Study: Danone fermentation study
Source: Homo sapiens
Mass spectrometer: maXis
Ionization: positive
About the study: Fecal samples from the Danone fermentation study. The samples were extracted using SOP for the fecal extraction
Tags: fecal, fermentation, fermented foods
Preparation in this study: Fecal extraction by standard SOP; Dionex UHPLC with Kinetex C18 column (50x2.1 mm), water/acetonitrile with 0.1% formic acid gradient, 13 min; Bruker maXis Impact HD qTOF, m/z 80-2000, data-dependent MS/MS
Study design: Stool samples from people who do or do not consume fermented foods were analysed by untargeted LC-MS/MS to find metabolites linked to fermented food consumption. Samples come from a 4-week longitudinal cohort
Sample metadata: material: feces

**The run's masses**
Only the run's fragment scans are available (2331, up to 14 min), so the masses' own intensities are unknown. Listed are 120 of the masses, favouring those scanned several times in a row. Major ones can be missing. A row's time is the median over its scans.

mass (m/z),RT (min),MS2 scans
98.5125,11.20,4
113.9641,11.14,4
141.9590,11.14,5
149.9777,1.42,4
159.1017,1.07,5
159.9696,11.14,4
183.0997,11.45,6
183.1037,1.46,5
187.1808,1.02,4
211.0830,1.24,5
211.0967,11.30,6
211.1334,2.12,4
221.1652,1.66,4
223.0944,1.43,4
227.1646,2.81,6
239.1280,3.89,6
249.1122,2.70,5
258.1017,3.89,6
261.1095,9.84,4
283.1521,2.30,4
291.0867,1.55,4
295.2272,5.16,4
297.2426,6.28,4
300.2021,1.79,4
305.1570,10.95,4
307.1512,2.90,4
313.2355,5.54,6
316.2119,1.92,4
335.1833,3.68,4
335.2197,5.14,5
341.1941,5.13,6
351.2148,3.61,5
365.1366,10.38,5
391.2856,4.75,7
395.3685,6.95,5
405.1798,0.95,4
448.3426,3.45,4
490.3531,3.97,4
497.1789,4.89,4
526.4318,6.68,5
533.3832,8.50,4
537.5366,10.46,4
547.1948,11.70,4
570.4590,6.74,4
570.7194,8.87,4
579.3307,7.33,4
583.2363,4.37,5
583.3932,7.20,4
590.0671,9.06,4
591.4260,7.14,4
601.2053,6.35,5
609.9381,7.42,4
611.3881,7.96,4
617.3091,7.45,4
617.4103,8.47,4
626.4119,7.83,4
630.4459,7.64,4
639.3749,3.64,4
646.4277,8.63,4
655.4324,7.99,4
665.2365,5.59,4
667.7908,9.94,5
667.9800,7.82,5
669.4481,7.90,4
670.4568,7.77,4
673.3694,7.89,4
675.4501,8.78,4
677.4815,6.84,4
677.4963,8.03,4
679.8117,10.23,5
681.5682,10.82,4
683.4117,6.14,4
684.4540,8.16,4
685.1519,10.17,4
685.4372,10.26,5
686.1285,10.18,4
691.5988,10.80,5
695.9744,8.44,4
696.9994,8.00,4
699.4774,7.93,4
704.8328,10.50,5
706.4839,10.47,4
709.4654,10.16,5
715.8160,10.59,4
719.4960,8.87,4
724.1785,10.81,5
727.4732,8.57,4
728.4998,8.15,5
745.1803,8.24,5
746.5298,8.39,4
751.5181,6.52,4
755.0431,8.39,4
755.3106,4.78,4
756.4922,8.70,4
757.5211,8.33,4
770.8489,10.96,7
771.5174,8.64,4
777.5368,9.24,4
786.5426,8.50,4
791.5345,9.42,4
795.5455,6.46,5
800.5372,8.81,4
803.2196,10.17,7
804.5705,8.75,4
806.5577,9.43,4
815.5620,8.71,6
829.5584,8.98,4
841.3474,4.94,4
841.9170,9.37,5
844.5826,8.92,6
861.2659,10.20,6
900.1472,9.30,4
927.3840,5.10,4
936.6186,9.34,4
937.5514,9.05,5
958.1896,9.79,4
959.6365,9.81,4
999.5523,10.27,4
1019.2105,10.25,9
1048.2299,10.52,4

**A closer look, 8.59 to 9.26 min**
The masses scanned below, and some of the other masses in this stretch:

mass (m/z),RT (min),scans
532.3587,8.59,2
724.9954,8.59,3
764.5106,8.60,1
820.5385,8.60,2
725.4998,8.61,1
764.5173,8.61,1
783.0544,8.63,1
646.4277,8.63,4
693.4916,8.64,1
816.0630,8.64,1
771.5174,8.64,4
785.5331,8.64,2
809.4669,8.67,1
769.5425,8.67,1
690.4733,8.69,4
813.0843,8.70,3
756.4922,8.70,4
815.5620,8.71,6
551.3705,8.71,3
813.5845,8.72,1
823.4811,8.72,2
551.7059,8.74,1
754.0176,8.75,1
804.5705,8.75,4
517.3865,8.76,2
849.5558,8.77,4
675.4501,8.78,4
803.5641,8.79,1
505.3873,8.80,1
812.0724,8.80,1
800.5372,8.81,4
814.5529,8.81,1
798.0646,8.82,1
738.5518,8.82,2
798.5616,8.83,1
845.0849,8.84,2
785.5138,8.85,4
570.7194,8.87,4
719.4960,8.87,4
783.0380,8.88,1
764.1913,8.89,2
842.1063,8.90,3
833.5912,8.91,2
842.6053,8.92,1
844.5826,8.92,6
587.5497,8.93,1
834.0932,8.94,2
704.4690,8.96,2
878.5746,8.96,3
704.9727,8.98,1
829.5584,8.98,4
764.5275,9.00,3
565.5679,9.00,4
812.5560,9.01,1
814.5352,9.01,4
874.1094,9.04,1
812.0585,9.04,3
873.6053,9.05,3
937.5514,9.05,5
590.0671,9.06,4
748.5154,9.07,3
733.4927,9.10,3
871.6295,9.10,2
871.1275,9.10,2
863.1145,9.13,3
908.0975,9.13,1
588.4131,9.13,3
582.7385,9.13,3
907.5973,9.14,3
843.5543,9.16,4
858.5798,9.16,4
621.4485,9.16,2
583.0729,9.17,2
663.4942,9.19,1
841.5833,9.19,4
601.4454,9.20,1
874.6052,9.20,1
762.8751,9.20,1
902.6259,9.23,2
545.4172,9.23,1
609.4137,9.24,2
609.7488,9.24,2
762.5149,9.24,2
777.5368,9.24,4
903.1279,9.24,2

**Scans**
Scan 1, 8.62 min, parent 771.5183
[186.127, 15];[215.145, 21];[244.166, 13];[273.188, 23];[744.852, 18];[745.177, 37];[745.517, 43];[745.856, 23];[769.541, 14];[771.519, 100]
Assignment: Unassigned.

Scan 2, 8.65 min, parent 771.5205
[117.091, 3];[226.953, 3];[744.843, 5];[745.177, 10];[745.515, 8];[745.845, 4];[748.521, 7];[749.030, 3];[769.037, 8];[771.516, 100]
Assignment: By mass alone: 117.091 C6H13O2+.

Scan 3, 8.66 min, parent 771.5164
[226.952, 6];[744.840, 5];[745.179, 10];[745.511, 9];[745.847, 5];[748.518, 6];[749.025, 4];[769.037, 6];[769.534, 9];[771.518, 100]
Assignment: Not annotated.

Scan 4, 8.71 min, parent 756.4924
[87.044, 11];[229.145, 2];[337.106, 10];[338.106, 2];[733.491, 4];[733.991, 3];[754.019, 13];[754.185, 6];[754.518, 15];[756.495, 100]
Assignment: By mass alone: 87.044 C4H7O2+.

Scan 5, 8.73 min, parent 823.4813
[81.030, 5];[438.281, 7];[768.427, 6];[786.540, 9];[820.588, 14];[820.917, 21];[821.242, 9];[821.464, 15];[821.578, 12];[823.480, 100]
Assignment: Best ion formula, uncertain: C42H72NaO14+. A better scan would help confirm this.

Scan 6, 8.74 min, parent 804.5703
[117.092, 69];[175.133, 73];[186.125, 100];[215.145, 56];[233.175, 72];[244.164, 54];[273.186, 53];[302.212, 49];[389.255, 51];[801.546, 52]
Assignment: Unassigned.

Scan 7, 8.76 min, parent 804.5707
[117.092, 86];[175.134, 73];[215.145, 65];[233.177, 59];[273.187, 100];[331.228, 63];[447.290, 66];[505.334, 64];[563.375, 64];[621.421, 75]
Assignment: By mass alone: 117.092 C6H13O2+.

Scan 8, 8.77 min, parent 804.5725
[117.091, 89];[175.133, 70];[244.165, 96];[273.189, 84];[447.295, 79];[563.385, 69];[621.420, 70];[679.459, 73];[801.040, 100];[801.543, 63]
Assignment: Unknown.

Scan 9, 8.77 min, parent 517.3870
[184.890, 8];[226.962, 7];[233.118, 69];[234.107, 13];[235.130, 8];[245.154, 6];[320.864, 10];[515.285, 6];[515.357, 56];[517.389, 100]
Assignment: Best ion formula, uncertain: C30H54NaO5+. A better scan would help confirm this.

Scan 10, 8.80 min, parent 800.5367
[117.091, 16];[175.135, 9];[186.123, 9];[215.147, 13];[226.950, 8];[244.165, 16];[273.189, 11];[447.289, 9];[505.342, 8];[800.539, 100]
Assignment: By mass alone: 117.091 C6H13O2+.

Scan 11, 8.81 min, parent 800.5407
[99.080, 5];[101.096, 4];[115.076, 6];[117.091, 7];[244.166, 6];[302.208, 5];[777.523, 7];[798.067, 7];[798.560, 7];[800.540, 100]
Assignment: Best ion formula, uncertain: C43H79NO10P+. A better scan would help confirm this.

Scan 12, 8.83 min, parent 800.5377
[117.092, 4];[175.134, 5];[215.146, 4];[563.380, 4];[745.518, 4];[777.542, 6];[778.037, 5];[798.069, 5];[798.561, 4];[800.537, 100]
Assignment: By mass alone: 117.092 C6H13O2+.

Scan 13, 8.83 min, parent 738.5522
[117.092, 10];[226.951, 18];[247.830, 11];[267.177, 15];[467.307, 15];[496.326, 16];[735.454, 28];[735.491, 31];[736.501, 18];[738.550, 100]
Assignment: Best ion formula, uncertain: C40H77NNaO9+. Another ion of the same compound would help confirm this.

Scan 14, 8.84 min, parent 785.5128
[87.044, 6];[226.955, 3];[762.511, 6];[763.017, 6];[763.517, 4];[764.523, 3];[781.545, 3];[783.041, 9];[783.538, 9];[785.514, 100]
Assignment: By mass alone: 87.044 C4H7O2+.

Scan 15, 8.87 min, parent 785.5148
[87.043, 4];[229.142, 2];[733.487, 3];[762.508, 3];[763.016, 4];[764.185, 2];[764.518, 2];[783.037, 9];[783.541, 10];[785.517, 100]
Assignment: By mass alone: 87.043 C4H7O2+.

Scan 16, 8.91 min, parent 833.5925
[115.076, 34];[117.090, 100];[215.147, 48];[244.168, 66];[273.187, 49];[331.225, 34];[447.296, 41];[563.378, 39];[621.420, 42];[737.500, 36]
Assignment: By mass alone: 115.076 C6H11O2+.

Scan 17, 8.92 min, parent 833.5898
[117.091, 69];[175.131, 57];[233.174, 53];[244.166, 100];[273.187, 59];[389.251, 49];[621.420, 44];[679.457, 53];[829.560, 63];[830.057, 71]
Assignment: By mass alone: 117.091 C6H13O2+.

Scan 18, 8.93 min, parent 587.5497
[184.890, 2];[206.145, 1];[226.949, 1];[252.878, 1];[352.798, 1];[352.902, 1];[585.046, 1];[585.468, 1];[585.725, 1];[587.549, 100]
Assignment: Best ion formula, uncertain: C36H72N2NaO2+. Another ion of the same compound would help confirm this.

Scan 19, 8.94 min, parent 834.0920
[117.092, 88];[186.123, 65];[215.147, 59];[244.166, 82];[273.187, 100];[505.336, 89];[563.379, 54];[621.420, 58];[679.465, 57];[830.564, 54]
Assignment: By mass alone: 117.092 C6H13O2+.

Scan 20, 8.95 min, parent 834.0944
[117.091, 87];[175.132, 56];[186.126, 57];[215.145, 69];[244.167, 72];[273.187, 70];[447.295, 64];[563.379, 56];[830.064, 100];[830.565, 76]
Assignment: By mass alone: 117.091 C6H13O2+.

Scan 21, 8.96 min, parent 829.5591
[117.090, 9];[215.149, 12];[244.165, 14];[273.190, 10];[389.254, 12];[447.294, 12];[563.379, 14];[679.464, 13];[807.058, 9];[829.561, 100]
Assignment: No annotation.

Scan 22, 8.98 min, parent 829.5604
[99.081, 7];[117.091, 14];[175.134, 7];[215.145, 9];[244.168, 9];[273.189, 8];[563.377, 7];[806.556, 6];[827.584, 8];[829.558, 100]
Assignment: By mass alone: 117.091 C6H13O2+, 99.081 C6H11O+.

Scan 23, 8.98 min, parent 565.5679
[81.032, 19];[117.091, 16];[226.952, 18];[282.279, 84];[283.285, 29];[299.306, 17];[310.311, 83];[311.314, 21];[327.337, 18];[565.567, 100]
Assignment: Best ion formula, uncertain: C36H73N2O2+.

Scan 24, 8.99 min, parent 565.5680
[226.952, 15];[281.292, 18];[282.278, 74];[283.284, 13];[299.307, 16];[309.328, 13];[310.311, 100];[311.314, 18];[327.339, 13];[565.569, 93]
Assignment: Best ion formula, uncertain: C36H73N2O2+.
Possible structures for C36H72N2O2 [M+H]+ (probability): 0.20 N-[2-(hexadecanoylamino)ethyl]octadecanamide, CCCCCCCCCCCCCCCCCC(=O)NCCNC(=O)CCCCCCCCCCCCCCC; 0.06 N-[4-(hexadecanoylamino)butyl]hexadecanamide, CCCCCCCCCCCCCCCC(=O)NCCCCNC(=O)CCCCCCCCCCCCCCC; 0.74 other

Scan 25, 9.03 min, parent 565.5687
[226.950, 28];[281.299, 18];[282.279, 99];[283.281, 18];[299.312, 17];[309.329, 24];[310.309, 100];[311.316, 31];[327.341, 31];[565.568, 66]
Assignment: [M+H]+ of C36H72N2O2; probably N-[2-(hexadecanoylamino)ethyl]octadecanamide, CCCCCCCCCCCCCCCCCC(=O)NCCNC(=O)CCCCCCCCCCCCCCC or a near isomer. A better scan would help confirm this.

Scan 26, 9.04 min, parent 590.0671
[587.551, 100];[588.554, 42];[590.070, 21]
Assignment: Reads as inorganic or metal-containing ion. A better scan would help confirm this.

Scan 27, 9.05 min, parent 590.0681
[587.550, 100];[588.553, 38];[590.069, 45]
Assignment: Reads as inorganic or metal-containing ion. A better scan would help confirm this.

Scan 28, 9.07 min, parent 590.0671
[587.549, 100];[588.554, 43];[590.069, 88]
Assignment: Reads as inorganic or metal-containing ion. A better scan would help confirm this.

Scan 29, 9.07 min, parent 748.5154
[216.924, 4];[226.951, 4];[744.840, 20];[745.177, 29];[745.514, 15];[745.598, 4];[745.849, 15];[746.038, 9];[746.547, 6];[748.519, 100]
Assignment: Not annotated.

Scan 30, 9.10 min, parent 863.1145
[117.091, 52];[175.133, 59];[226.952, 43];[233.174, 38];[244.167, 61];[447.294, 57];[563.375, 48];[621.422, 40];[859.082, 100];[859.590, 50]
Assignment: By mass alone: 117.091 C6H13O2+.

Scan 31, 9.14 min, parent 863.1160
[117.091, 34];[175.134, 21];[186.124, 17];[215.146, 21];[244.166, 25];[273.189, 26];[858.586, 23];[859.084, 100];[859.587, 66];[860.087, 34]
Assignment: By mass alone: 117.091 C6H13O2+.

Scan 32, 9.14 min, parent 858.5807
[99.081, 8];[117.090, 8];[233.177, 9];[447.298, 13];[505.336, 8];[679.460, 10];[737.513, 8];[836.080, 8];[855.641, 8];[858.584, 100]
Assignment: By mass alone: 99.081 C6H11O+.

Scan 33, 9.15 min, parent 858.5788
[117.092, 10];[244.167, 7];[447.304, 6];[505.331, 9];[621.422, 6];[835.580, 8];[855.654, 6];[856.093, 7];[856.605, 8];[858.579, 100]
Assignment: By mass alone: 117.092 C6H13O2+.

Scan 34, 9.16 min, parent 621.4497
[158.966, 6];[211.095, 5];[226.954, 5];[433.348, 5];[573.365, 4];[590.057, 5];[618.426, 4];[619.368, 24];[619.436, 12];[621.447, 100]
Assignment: Best ion formula, uncertain: C38H62NaO5+. Another ion of the same compound would help confirm this.

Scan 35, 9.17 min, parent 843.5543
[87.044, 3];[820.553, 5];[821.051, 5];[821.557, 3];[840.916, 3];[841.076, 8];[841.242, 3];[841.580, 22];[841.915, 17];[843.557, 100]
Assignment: By mass alone: 87.044 C4H7O2+.

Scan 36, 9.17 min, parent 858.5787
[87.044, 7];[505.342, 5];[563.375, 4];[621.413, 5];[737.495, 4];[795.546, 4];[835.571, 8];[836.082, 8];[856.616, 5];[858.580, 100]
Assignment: By mass alone: 87.044 C4H7O2+.

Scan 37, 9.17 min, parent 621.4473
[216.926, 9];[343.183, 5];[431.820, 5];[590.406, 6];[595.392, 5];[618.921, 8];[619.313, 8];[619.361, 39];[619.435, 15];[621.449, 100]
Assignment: Best ion formula, uncertain: C38H62NaO5+. Another ion of the same compound would help confirm this.

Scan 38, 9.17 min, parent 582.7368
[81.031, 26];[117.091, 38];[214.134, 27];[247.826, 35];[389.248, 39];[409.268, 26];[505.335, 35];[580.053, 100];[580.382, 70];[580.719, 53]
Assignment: By mass alone: 117.091 C6H13O2+.

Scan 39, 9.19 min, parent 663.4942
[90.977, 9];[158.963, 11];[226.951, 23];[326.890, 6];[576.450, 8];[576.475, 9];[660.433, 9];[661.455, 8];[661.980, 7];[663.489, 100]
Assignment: Best ion formula, uncertain: C36H68N2NaO7+. A better scan would help confirm this.

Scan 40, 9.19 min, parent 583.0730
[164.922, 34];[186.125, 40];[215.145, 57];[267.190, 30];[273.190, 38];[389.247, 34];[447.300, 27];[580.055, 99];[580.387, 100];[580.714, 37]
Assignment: No annotation.

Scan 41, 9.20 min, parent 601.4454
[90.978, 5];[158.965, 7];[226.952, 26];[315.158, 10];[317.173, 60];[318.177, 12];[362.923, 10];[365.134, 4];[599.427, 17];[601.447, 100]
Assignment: Best ion formula, uncertain: C37H61O6+. A better scan would help confirm this.

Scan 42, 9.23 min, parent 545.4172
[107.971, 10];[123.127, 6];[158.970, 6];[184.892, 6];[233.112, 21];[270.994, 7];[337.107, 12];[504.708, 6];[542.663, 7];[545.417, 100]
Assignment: Best ion formula, uncertain: C34H57O5+. A better scan would help confirm this.

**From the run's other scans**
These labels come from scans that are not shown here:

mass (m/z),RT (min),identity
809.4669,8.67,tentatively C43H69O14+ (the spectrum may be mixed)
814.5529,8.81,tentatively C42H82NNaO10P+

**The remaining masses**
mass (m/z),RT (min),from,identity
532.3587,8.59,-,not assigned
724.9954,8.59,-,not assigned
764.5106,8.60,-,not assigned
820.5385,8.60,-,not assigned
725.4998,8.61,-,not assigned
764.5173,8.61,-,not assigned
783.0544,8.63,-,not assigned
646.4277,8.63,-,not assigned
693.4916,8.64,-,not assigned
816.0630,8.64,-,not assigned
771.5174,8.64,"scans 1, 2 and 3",not assigned
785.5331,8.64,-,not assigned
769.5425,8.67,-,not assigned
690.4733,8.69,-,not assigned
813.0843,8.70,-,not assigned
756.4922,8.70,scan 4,not assigned
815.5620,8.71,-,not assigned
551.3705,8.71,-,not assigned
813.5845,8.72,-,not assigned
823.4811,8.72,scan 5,tentatively C42H72NaO14+
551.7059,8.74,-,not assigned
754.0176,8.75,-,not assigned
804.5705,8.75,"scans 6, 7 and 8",not assigned
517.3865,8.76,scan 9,tentatively C30H54NaO5+
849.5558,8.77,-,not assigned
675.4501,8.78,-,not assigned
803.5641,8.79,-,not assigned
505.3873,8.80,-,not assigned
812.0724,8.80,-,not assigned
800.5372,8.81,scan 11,tentatively C43H79NO10P+
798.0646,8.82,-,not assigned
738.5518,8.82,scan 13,tentatively C40H77NNaO9+
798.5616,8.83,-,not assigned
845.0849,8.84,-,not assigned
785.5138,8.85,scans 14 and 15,not assigned
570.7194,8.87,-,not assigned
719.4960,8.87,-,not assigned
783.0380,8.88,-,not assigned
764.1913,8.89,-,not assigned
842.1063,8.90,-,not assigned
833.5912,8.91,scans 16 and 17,not assigned
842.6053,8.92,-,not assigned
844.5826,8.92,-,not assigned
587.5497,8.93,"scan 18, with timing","probably [M+Na]+ of the molecule that gives 565.5679 (likely N-[2-(hexadecanoylamino)ethyl]octadecanamide or an isomer), usually a lab contaminant"
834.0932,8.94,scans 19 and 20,not assigned
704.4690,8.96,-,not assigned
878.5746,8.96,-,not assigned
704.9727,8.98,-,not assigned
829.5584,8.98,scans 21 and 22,not assigned
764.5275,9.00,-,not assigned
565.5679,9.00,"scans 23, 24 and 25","likely N-[2-(hexadecanoylamino)ethyl]octadecanamide or an isomer, C36H72N2O2 [M+H]+, usually a lab contaminant"
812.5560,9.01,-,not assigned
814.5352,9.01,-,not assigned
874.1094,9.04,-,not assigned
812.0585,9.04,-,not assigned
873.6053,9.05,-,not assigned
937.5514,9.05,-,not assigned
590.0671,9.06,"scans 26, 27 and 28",probably an inorganic or metal-containing ion
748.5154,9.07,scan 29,not assigned
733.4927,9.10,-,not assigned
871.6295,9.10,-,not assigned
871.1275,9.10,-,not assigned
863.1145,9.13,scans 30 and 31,not assigned
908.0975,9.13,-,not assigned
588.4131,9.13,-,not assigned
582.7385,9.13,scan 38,not assigned
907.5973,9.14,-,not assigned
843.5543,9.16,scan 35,not assigned
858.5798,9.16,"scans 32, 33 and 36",not assigned
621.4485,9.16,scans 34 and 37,tentatively C38H62NaO5+
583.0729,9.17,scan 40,not assigned
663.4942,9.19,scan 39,tentatively C36H68N2NaO7+
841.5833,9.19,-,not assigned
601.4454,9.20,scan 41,tentatively C37H61O6+
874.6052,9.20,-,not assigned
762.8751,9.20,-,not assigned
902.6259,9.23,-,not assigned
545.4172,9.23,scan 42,tentatively C34H57O5+
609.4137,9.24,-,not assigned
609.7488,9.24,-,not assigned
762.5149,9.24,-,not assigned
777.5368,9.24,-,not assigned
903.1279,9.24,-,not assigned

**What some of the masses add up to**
- At 9.00 min, 2 masses probably come from one molecule, likely N-[2-(hexadecanoylamino)ethyl]octadecanamide or an isomer (C36H72N2O2), usually a lab contaminant: 565.5679 [M+H]+ and 587.5497 [M+Na]+.